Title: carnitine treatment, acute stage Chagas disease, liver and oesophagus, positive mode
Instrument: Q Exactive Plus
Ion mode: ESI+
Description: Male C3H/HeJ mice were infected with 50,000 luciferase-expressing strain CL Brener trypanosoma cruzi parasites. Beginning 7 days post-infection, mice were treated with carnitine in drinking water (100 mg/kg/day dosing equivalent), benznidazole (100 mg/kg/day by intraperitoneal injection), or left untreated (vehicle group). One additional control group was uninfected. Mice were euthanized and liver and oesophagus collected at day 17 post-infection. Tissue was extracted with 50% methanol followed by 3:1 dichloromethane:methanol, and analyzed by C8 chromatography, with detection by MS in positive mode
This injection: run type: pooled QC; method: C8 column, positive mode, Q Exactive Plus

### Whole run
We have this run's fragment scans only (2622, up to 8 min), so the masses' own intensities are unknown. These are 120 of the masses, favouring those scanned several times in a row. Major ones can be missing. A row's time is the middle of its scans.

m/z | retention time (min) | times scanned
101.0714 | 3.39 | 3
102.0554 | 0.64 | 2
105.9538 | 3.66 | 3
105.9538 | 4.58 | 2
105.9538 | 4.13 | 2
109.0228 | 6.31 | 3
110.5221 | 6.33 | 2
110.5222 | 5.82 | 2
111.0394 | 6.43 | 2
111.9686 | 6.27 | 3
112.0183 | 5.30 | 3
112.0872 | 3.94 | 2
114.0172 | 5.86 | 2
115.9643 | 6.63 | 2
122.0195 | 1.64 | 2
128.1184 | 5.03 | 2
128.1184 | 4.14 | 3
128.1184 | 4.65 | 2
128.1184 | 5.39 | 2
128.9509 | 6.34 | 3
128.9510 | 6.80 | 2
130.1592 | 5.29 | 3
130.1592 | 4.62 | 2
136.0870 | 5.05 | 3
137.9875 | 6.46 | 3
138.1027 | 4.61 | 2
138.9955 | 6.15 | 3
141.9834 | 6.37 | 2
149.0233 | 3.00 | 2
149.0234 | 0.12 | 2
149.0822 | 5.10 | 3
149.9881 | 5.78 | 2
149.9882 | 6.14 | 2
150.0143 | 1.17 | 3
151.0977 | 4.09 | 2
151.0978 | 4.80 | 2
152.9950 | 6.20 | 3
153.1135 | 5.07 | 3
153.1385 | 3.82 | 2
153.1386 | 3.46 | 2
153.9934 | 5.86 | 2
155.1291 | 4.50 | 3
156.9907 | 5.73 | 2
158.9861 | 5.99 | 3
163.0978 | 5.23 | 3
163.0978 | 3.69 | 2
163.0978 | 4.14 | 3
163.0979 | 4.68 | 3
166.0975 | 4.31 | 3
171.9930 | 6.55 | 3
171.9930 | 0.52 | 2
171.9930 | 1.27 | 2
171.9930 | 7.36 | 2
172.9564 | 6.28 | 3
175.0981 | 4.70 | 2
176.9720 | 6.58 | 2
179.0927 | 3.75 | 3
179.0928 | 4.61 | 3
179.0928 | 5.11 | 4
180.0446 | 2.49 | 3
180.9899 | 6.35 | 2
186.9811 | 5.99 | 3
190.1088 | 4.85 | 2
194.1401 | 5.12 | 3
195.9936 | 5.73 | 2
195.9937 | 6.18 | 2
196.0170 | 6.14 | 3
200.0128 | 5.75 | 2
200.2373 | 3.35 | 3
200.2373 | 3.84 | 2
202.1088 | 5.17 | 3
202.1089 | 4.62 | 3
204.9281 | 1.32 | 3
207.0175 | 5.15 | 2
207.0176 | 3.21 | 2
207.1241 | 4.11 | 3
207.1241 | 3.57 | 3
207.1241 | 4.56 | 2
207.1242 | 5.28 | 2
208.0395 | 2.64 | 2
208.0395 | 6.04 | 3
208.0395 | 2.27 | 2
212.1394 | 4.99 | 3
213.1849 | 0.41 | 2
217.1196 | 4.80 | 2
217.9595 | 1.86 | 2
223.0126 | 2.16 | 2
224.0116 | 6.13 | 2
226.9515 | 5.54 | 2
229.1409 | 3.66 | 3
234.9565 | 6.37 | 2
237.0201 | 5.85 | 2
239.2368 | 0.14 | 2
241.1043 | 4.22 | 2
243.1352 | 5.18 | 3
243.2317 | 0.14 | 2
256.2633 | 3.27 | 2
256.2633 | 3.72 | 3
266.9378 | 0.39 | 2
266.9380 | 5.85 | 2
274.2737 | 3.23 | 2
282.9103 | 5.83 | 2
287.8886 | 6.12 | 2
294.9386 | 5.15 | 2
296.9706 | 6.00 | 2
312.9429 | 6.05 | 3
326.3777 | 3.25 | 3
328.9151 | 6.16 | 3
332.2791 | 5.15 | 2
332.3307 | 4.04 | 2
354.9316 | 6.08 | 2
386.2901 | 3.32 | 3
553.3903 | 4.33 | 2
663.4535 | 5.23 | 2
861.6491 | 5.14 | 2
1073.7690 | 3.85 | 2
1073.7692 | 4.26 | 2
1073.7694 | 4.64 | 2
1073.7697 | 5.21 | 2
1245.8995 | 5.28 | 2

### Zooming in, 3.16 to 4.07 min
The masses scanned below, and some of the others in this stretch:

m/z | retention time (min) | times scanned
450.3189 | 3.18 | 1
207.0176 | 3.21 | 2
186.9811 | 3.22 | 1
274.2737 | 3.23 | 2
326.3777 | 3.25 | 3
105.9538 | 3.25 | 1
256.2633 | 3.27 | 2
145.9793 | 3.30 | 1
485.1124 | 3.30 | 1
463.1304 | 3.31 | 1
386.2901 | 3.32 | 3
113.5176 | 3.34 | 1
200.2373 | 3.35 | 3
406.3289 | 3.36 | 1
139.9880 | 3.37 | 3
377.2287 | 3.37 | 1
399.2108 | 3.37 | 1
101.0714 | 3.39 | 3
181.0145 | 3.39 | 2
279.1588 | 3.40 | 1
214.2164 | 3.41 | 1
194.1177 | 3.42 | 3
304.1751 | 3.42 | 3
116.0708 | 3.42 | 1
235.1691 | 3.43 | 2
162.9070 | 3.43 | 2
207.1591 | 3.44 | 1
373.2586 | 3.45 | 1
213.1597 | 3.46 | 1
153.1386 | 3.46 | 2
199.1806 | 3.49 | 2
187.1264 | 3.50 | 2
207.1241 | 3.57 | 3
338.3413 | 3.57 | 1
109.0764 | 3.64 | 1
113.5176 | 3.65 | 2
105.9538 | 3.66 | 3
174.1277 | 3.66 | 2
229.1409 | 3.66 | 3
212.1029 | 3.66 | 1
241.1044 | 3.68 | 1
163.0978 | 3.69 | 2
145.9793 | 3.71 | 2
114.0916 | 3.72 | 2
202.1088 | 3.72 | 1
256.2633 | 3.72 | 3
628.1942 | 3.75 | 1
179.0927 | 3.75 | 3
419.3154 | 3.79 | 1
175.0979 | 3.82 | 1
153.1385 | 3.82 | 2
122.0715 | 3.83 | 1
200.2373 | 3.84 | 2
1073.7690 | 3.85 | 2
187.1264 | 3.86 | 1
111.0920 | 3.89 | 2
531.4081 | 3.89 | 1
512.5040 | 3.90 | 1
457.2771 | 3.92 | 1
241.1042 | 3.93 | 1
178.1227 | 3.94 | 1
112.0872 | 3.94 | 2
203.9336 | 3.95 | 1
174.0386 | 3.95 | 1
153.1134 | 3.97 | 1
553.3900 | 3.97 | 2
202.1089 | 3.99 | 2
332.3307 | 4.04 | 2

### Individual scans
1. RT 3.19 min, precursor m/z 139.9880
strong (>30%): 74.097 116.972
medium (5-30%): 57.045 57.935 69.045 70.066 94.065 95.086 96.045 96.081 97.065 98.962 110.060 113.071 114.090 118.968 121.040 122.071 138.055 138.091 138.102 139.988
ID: Likely inorganic or metal-containing ion. This scan alone may not settle the call.

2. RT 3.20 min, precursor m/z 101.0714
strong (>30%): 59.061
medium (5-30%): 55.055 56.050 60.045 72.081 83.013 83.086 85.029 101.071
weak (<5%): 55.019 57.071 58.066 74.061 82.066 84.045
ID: Likely formula C4H8N2O ([M+H]+, ion C4H9N2O+). Class: Carboxylic acids and derivatives.
Structure candidates for C4H8N2O [M+H]+, most likely first: CC(=O)N(C)C=N (in silico) 0.20; not listed 0.80
Fragment ions: 55.019: C3H3O+ (loss of CH6N2); 56.050: C3H6N+ (loss of CH3NO); 58.066: C3H8N+ (loss of HNCO); 59.061: C2H7N2+ (loss of C2H2O); 60.045: C2H6NO+ (loss of C2H3N); 84.045: C4H6NO+ (loss of NH3); 101.071: C4H9N2O+ (precursor)

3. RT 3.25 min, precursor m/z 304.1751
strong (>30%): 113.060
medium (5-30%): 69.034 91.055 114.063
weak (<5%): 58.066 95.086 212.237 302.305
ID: Likely C=C(C)C(=O)OCCOCCOCCOC(=O)C(=C)C (C14H22O6, [M+NH4]+).
Structure candidates for C14H22O6 [M+NH4]+, most likely first: C=C(C)C(=O)OCCOCCOCCOC(=O)C(=C)C 0.75; not listed 0.25
Fragment ions: 69.034: C4H5O+ (piece *C(=O)C(=C)C); 91.055: C7H7+; 113.060: C6H9O2+ (piece *CCOC(=O)C(=C)C)

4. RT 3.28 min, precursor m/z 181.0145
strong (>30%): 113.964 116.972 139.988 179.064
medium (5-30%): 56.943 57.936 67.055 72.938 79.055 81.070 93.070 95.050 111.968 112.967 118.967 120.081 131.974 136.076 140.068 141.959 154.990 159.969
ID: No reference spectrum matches. Formula: undetermined.

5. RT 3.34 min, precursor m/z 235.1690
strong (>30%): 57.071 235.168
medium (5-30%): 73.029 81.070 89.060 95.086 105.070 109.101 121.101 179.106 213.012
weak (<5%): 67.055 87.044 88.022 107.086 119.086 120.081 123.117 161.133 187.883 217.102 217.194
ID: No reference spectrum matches. Formula candidates: C15H23O2+, score 0.76. Assuming C15H23O2+: fragment formulas: 179.106 C11H15O2+, 161.133 C12H17+, 123.117 C9H15+, 121.101 C9H13+, 119.086 C9H11+, 109.101 C8H13+, 107.086 C8H11+, 105.070 C8H9+, 95.086 C7H11+, 87.044 C4H7O2+, 81.070 C6H9+, 73.029 C3H5O2+, 67.055 C5H7+, 57.071 C4H9+. Losses from the precursor: C4H8 to 179.106.

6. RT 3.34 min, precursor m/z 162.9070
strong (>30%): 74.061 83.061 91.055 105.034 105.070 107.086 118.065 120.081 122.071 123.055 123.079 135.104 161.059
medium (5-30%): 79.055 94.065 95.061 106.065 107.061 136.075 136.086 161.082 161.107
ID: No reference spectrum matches. Formula: undetermined.

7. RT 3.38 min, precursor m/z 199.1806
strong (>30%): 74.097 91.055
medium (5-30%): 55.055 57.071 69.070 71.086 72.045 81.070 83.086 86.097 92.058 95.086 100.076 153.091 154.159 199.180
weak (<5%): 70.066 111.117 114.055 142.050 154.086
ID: Ion formula probably C11H23N2O+. Another ion of the same compound would help confirm this.
Fragment ions: 55.055: C4H7+ (loss of C7H16N2O); 57.071: C4H9+ (loss of C7H14N2O); 69.070: C5H9+ (loss of C6H14N2O); 71.086: C5H11+ (loss of C6H12N2O); 72.045: C3H6NO+ (loss of C8H17N); 74.097: C4H12N+ (loss of C7H11NO); 81.070: C6H9+ (loss of C5H14N2O); 83.086: C6H11+ (loss of C5H12N2O); 86.097: C5H12N+ (loss of C6H11NO); 91.055: C7H7+; 95.086: C7H11+ (loss of C4H12N2O); 100.076: C5H10NO+ (loss of C6H13N); 154.159: C10H20N+ (loss of CH3NO); 199.180: C11H23N2O+ (precursor)

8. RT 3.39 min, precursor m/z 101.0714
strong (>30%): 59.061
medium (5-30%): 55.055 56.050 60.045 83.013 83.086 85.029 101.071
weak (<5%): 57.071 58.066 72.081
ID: Likely formula C4H8N2O ([M+H]+, ion C4H9N2O+). Class: Carboxylic acids and derivatives.
Structure candidates for C4H8N2O [M+H]+, most likely first: CC(=O)N(C)C=N (in silico) 0.20; not listed 0.80
Fragment ions: 56.050: C3H6N+ (loss of CH3NO); 58.066: C3H8N+ (loss of HNCO); 59.061: C2H7N2+ (loss of C2H2O); 60.045: C2H6NO+ (loss of C2H3N); 101.071: C4H9N2O+ (precursor)

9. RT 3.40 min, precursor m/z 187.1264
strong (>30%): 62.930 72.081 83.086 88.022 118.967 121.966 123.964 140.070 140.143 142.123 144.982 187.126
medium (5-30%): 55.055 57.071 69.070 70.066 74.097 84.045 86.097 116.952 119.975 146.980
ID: Ion formula probably C9H19N2S+. This spectrum alone may not be enough to confirm it.

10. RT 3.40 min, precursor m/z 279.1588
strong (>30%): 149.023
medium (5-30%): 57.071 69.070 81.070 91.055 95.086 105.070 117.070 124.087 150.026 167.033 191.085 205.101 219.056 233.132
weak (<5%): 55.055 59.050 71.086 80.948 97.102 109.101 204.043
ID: Likely formula C16H22O4 ([M+H]+, ion C16H23O4+).
Structure candidates for C16H22O4 [M+H]+, most likely first: Dibutyl phthalate, CCCCOC(=O)c1ccccc1C(=O)OCCCC 0.16; Diisobutyl phthalate, CC(C)COC(=O)c1ccccc1C(=O)OCC(C)C 0.05; not listed 0.79
Fragment ions: 55.055: C4H7+; 57.071: C4H9+; 59.050: C3H7O+; 69.070: C5H9+; 81.070: C6H9+ (loss of C10H14O4); 91.055: C7H7+ (loss of C9H16O4); 95.086: C7H11+ (loss of C9H12O4); 105.070: C8H9+ (loss of C8H14O4); 117.070: C9H9+ (loss of C7H14O4); 149.023: C8H5O3+ (loss of C8H18O); 167.033: C8H7O4+ (loss of C8H16); 191.085: C15H11+

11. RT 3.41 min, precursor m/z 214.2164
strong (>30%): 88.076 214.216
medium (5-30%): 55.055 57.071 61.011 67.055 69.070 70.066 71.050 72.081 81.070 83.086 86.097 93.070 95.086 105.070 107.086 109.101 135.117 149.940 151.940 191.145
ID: Composition C13H28NO+; not identified further.
Fragment ions: 55.055: C4H7+ (loss of C9H21NO); 57.071: C4H9+ (loss of C9H19NO); 67.055: C5H7+; 69.070: C5H9+ (loss of C8H19NO); 71.050: C4H7O+ (loss of C9H21N); 81.070: C6H9+; 83.086: C6H11+ (loss of C7H17NO); 93.070: C7H9+; 95.086: C7H11+; 107.086: C8H11+; 109.101: C8H13+; 214.216: C13H28NO+ (precursor)

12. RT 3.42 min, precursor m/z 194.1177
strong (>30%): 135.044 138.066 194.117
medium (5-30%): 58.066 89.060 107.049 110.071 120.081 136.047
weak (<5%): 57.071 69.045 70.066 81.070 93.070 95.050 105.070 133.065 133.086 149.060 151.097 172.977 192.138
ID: Composition C11H16NO2+; not identified further. This scan alone may not settle the call.
Fragment ions: 57.071: C4H9+ (loss of C7H7NO2); 58.066: C3H8N+ (loss of C8H8O2); 81.070: C6H9+ (loss of C5H7NO2); 95.050: C6H7O+ (loss of C5H9NO); 105.070: C8H9+ (loss of C3H7NO2); 107.049: C7H7O+ (loss of C4H9NO); 120.081: C8H10N+ (loss of C3H6O2); 135.044: C8H7O2+ (loss of C3H9N); 149.060: C9H9O2+ (loss of C2H7N); 194.117: C11H16NO2+ (precursor)

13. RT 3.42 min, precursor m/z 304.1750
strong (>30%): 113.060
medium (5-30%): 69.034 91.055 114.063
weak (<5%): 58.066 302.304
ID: Likely C=C(C)C(=O)OCCOCCOCCOC(=O)C(=C)C (C14H22O6, [M+NH4]+).
Structure candidates for C14H22O6 [M+NH4]+, most likely first: C=C(C)C(=O)OCCOCCOCCOC(=O)C(=C)C 0.75; not listed 0.25
Fragment ions: 69.034: C4H5O+ (piece *C(=O)C(=C)C); 91.055: C7H7+; 113.060: C6H9O2+ (piece *CCOC(=O)C(=C)C)

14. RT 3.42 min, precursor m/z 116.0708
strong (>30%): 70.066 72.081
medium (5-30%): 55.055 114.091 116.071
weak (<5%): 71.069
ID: Tentatively Proline, O=C(O)C1CCCN1 (C5H9NO2, [M+H]+).
Structure candidates for C5H9NO2 [M+H]+, most likely first: Proline, O=C(O)C1CCCN1 0.67; 2-imino-3-methylbutanoic acid, CC(C)C(=N)C(=O)O 0.04; 2-(prop-1-enylamino)acetic acid, CC=CNCC(=O)O 0.03; not listed 0.26
Fragment ions: 55.055: C4H7+ (loss of CH3NO2); 70.066: C4H8N+ (loss of CH2O2); 72.081: C4H10N+ (loss of CO2); 116.071: C5H10NO2+ (precursor)

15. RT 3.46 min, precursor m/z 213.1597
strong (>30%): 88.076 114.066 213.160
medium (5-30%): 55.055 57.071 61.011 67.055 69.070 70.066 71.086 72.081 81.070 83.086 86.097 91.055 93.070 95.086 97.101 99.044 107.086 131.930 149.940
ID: Composition C11H21N2O2+; not identified further.
Fragment ions: 55.055: C4H7+ (loss of C7H14N2O2); 57.071: C4H9+ (loss of C7H12N2O2); 67.055: C5H7+ (loss of C6H14N2O2); 69.070: C5H9+ (loss of C6H12N2O2); 70.066: C4H8N+ (loss of C7H13NO2); 71.086: C5H11+ (loss of C6H10N2O2); 72.081: C4H10N+ (loss of C7H11NO2); 81.070: C6H9+ (loss of C5H12N2O2); 83.086: C6H11+ (loss of C5H10N2O2); 86.097: C5H12N+ (loss of C6H9NO2); 88.076: C4H10NO+ (loss of C7H11NO); 91.055: C7H7+; 93.070: C7H9+ (loss of C4H12N2O2); 95.086: C7H11+ (loss of C4H10N2O2); 97.101: C7H13+ (loss of C4H8N2O2); 99.044: C5H7O2+ (loss of C6H14N2); 107.086: C8H11+ (loss of C3H10N2O2); 213.160: C11H21N2O2+ (precursor)

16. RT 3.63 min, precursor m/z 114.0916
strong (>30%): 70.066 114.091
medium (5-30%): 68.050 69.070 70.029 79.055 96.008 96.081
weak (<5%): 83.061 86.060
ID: Composition C6H12NO+; not identified further.
Fragment ions: 68.050: C4H6N+ (loss of C2H6O); 69.070: C5H9+ (loss of CH3NO); 70.029: C3H4NO+ (loss of C3H8); 70.066: C4H8N+ (loss of C2H4O); 79.055: C6H7+ (loss of H2O + NH3); 86.060: C4H8NO+ (loss of C2H4); 96.081: C6H10N+ (loss of H2O); 114.091: C6H12NO+ (precursor)

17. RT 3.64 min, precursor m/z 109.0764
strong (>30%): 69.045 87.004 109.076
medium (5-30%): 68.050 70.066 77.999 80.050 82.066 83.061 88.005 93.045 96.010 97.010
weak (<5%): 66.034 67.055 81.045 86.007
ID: Composition C6H9N2+; not identified further.
Fragment ions: 67.055: C5H7+ (loss of CH2N2); 68.050: C4H6N+ (loss of C2H3N); 69.045: C3H5N2+ (loss of C3H4); 70.066: C4H8N+ (loss of C2HN); 80.050: C5H6N+ (loss of CH3N); 81.045: C4H5N2+ (loss of C2H4); 82.066: C5H8N+ (loss of HCN); 83.061: C4H7N2+ (loss of C2H2); 93.045: C5H5N2+ (loss of CH4); 109.076: C6H9N2+ (precursor)

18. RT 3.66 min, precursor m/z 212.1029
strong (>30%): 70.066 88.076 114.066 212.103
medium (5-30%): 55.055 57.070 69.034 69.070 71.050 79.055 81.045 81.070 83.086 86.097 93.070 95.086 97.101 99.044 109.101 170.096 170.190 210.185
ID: Composition C9H14N3O3+; not identified further.
Fragment ions: 55.055: C4H7+ (loss of C5H7N3O3); 57.070: C4H9+ (loss of C5H5N3O3); 69.034: C4H5O+ (loss of C5H9N3O2); 69.070: C5H9+ (loss of C4H5N3O3); 70.066: C4H8N+ (loss of C5H6N2O3); 71.050: C4H7O+ (loss of C5H7N3O2); 79.055: C6H7+ (loss of C3H7N3O3); 81.045: C4H5N2+ (loss of C5H9NO3); 81.070: C6H9+ (loss of C3H5N3O3); 83.086: C6H11+ (loss of C3H3N3O3); 86.097: C5H12N+ (loss of C4H2N2O3); 88.076: C4H10NO+ (loss of C5H4N2O2); 93.070: C7H9+ (loss of C2H5N3O3); 95.086: C7H11+ (loss of C2H3N3O3); 97.101: C7H13+ (loss of C2HN3O3); 99.044: C5H7O2+ (loss of C4H7N3O); 109.101: C8H13+ (loss of CHN3O3); 114.066: C4H8N3O+ (loss of C5H6O2); 212.103: C9H14N3O3+ (precursor)

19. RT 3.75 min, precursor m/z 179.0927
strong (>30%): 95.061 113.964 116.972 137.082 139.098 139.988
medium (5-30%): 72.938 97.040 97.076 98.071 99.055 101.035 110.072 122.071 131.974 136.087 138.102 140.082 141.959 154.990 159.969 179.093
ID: Ion formula probably C8H11N4O+. This scan alone may not settle the call.
Fragment ions: 95.061: C5H7N2+ (loss of C3H4N2O); 97.040: C4H5N2O+ (loss of C4H6N2); 97.076: C5H9N2+ (loss of C3H2N2O); 98.071: C4H8N3+ (loss of C4H3NO); 99.055: C4H7N2O+ (loss of C4H4N2); 110.072: C5H8N3+ (loss of C3H3NO); 122.071: C6H8N3+ (loss of C2H3NO); 136.087: C7H10N3+ (loss of HNCO); 137.082: C6H9N4+ (loss of C2H2O); 140.082: C6H10N3O+ (loss of C2HN); 179.093: C8H11N4O+ (precursor)

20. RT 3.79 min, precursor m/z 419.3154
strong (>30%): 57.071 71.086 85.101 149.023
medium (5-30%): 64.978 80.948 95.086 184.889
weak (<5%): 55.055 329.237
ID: Ion C26H43O4+; neutral C26H42O4, RDBE 6; structure open.
Fragment ions: 55.055: C4H7+; 57.071: C4H9+; 71.086: C5H11+; 85.101: C6H13+; 95.086: C7H11+; 149.023: C8H5O3+

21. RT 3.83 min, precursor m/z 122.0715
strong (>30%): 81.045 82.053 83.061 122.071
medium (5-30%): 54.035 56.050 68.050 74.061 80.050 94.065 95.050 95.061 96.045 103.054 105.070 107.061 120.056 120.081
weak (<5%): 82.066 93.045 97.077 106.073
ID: Composition C6H8N3+; not identified further.
Fragment ions: 54.035: C3H4N+ (loss of C3H4N2); 56.050: C3H6N+ (loss of C3H2N2); 68.050: C4H6N+ (loss of C2H2N2); 80.050: C5H6N+ (loss of CH2N2); 81.045: C4H5N2+ (loss of C2H3N); 82.066: C5H8N+ (loss of CN2); 83.061: C4H7N2+ (loss of C2HN); 93.045: C5H5N2+ (loss of CH3N); 95.061: C5H7N2+ (loss of HCN); 122.071: C6H8N3+ (precursor)

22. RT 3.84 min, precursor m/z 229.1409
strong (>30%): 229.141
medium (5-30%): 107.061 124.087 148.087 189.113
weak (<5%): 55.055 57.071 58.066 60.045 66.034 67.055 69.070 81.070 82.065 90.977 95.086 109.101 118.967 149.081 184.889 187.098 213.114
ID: Likely formula C10H22O4 ([M+Na]+, ion C10H22NaO4+). Another ion of the same compound would help confirm this.
Fragment ions: 55.055: C4H7+; 57.071: C4H9+ (loss of C6H13NaO4); 67.055: C5H7+; 69.070: C5H9+; 81.070: C6H9+; 95.086: C7H11+; 109.101: C8H13+; 149.081: C6H13O4+ (loss of C4H9Na); 229.141: C10H22NaO4+ (precursor)

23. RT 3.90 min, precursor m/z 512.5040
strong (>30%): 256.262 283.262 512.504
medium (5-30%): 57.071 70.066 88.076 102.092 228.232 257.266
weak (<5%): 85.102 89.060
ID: Composition C32H66NO3+; not identified further.

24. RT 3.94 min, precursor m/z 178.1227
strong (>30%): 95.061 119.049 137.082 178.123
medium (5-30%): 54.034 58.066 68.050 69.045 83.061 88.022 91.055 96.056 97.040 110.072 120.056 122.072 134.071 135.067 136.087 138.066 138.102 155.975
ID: Composition C11H16NO+; not identified further.

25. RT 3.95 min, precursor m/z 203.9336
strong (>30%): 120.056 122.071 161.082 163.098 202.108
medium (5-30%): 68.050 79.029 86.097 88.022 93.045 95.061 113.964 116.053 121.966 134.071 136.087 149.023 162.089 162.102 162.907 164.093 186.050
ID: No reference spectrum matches. Formula: undetermined.

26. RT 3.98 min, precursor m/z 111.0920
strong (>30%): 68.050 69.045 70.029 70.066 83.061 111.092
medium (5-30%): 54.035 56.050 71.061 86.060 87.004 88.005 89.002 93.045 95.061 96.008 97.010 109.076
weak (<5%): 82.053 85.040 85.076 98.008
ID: Composition C6H11N2+; not identified further.
Fragment ions: 54.035: C3H4N+ (loss of C3H7N); 56.050: C3H6N+ (loss of C3H5N); 68.050: C4H6N+ (loss of C2H5N); 69.045: C3H5N2+ (loss of C3H6); 70.066: C4H8N+ (loss of C2H3N); 71.061: C3H7N2+ (loss of C3H4); 83.061: C4H7N2+ (loss of C2H4); 85.076: C4H9N2+ (loss of C2H2); 95.061: C5H7N2+ (loss of CH4); 111.092: C6H11N2+ (precursor)

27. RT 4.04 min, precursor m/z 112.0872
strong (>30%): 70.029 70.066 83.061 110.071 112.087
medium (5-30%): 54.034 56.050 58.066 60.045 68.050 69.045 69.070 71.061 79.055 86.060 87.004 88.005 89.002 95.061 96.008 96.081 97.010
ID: Likely formula C5H9N3 ([M+H]+, ion C5H10N3+).
Fragment ions: 54.034: C3H4N+ (loss of C2H6N2); 56.050: C3H6N+ (loss of C2H4N2); 58.066: C3H8N+ (loss of C2H2N2); 68.050: C4H6N+ (loss of CH4N2); 69.045: C3H5N2+ (loss of C2H5N); 70.066: C4H8N+ (loss of CH2N2); 71.061: C3H7N2+ (loss of C2H3N); 83.061: C4H7N2+ (loss of CH3N); 95.061: C5H7N2+ (loss of NH3); 112.087: C5H10N3+ (precursor)

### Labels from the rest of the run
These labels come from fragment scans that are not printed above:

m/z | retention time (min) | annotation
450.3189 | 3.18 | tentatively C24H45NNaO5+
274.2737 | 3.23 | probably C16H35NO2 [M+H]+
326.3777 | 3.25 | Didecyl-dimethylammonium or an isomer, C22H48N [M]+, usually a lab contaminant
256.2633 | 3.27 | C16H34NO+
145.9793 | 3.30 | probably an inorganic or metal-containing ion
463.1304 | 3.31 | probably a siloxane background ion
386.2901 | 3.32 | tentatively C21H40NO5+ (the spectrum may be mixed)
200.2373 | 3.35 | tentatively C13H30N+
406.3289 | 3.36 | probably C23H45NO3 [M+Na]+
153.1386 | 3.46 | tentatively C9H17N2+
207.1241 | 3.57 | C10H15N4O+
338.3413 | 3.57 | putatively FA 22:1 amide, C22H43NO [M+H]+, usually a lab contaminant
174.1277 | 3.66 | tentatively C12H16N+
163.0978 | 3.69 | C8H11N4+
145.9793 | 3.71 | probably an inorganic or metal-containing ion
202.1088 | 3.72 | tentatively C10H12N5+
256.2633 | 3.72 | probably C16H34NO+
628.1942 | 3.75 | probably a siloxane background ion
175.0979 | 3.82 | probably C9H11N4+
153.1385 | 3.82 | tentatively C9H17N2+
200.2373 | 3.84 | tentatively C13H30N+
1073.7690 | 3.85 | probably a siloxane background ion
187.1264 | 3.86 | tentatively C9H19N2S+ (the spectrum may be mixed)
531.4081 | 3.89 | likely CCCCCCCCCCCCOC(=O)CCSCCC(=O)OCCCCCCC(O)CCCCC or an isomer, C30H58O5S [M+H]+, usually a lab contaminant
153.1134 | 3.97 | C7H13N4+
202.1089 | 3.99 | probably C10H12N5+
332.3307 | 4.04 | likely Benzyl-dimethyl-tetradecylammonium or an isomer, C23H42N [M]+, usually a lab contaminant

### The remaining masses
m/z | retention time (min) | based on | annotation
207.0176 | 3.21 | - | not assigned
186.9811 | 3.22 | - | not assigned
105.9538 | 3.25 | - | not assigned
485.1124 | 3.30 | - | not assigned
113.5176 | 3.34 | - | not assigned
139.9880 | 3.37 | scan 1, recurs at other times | probably an inorganic or metal-containing ion (perhaps background, or a peak's tail)
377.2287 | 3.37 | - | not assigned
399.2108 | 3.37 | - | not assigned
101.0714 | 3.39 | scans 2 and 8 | probably C4H8N2O [M+H]+
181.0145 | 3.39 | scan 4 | not assigned
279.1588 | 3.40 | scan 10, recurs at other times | probably C16H22O4 [M+H]+ (perhaps background, or a peak's tail)
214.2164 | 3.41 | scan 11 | C13H28NO+
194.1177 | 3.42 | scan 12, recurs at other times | probably C11H16NO2+ (perhaps background, or a peak's tail)
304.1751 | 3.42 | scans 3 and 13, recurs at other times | likely C=C(C)C(=O)OCCOCCOCCOC(=O)C(=C)C, C14H22O6 [M+NH4]+, usually a lab contaminant (perhaps background, or a peak's tail)
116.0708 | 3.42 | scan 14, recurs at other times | tentatively Proline, C5H9NO2 [M+H]+ (perhaps background, or a peak's tail)
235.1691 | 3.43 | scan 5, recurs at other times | not assigned (perhaps background, or a peak's tail)
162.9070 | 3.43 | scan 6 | not assigned
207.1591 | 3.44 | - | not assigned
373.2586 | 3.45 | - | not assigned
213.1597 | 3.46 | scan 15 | C11H21N2O2+
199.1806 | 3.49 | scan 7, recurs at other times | tentatively C11H23N2O+ (perhaps background, or a peak's tail)
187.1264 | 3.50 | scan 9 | tentatively C9H19N2S+
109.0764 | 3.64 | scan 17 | C6H9N2+
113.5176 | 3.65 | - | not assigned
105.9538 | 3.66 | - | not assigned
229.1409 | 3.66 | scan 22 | probably C10H22O4 [M+Na]+
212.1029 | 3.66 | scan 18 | C9H14N3O3+
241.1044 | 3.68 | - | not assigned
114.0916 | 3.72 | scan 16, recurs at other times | C6H12NO+ (perhaps background, or a peak's tail)
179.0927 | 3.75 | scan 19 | tentatively C8H11N4O+
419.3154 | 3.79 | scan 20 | C26H43O4+
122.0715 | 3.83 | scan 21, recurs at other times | C6H8N3+ (perhaps background, or a peak's tail)
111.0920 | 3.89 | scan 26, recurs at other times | C6H11N2+ (perhaps background, or a peak's tail)
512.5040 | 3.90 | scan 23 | probably C32H66NO3+
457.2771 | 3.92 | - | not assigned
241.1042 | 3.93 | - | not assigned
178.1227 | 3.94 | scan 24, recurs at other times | probably C11H16NO+ (perhaps background, or a peak's tail)
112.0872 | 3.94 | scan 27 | probably C5H9N3 [M+H]+
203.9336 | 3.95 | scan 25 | not assigned
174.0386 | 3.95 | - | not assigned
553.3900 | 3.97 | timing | probably [M+Na]+ of the molecule that gives 531.4081 (likely CCCCCCCCCCCCOC(=O)CCSCCC(=O)OCCCCCCC(O)CCCCC or an isomer), usually a lab contaminant

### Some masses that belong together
- At 3.89 min, 2 masses probably come from one molecule, likely CCCCCCCCCCCCOC(=O)CCSCCC(=O)OCCCCCCC(O)CCCCC or an isomer (C30H58O5S), usually a lab contaminant: 531.4081 [M+H]+ and 553.3900 [M+Na]+.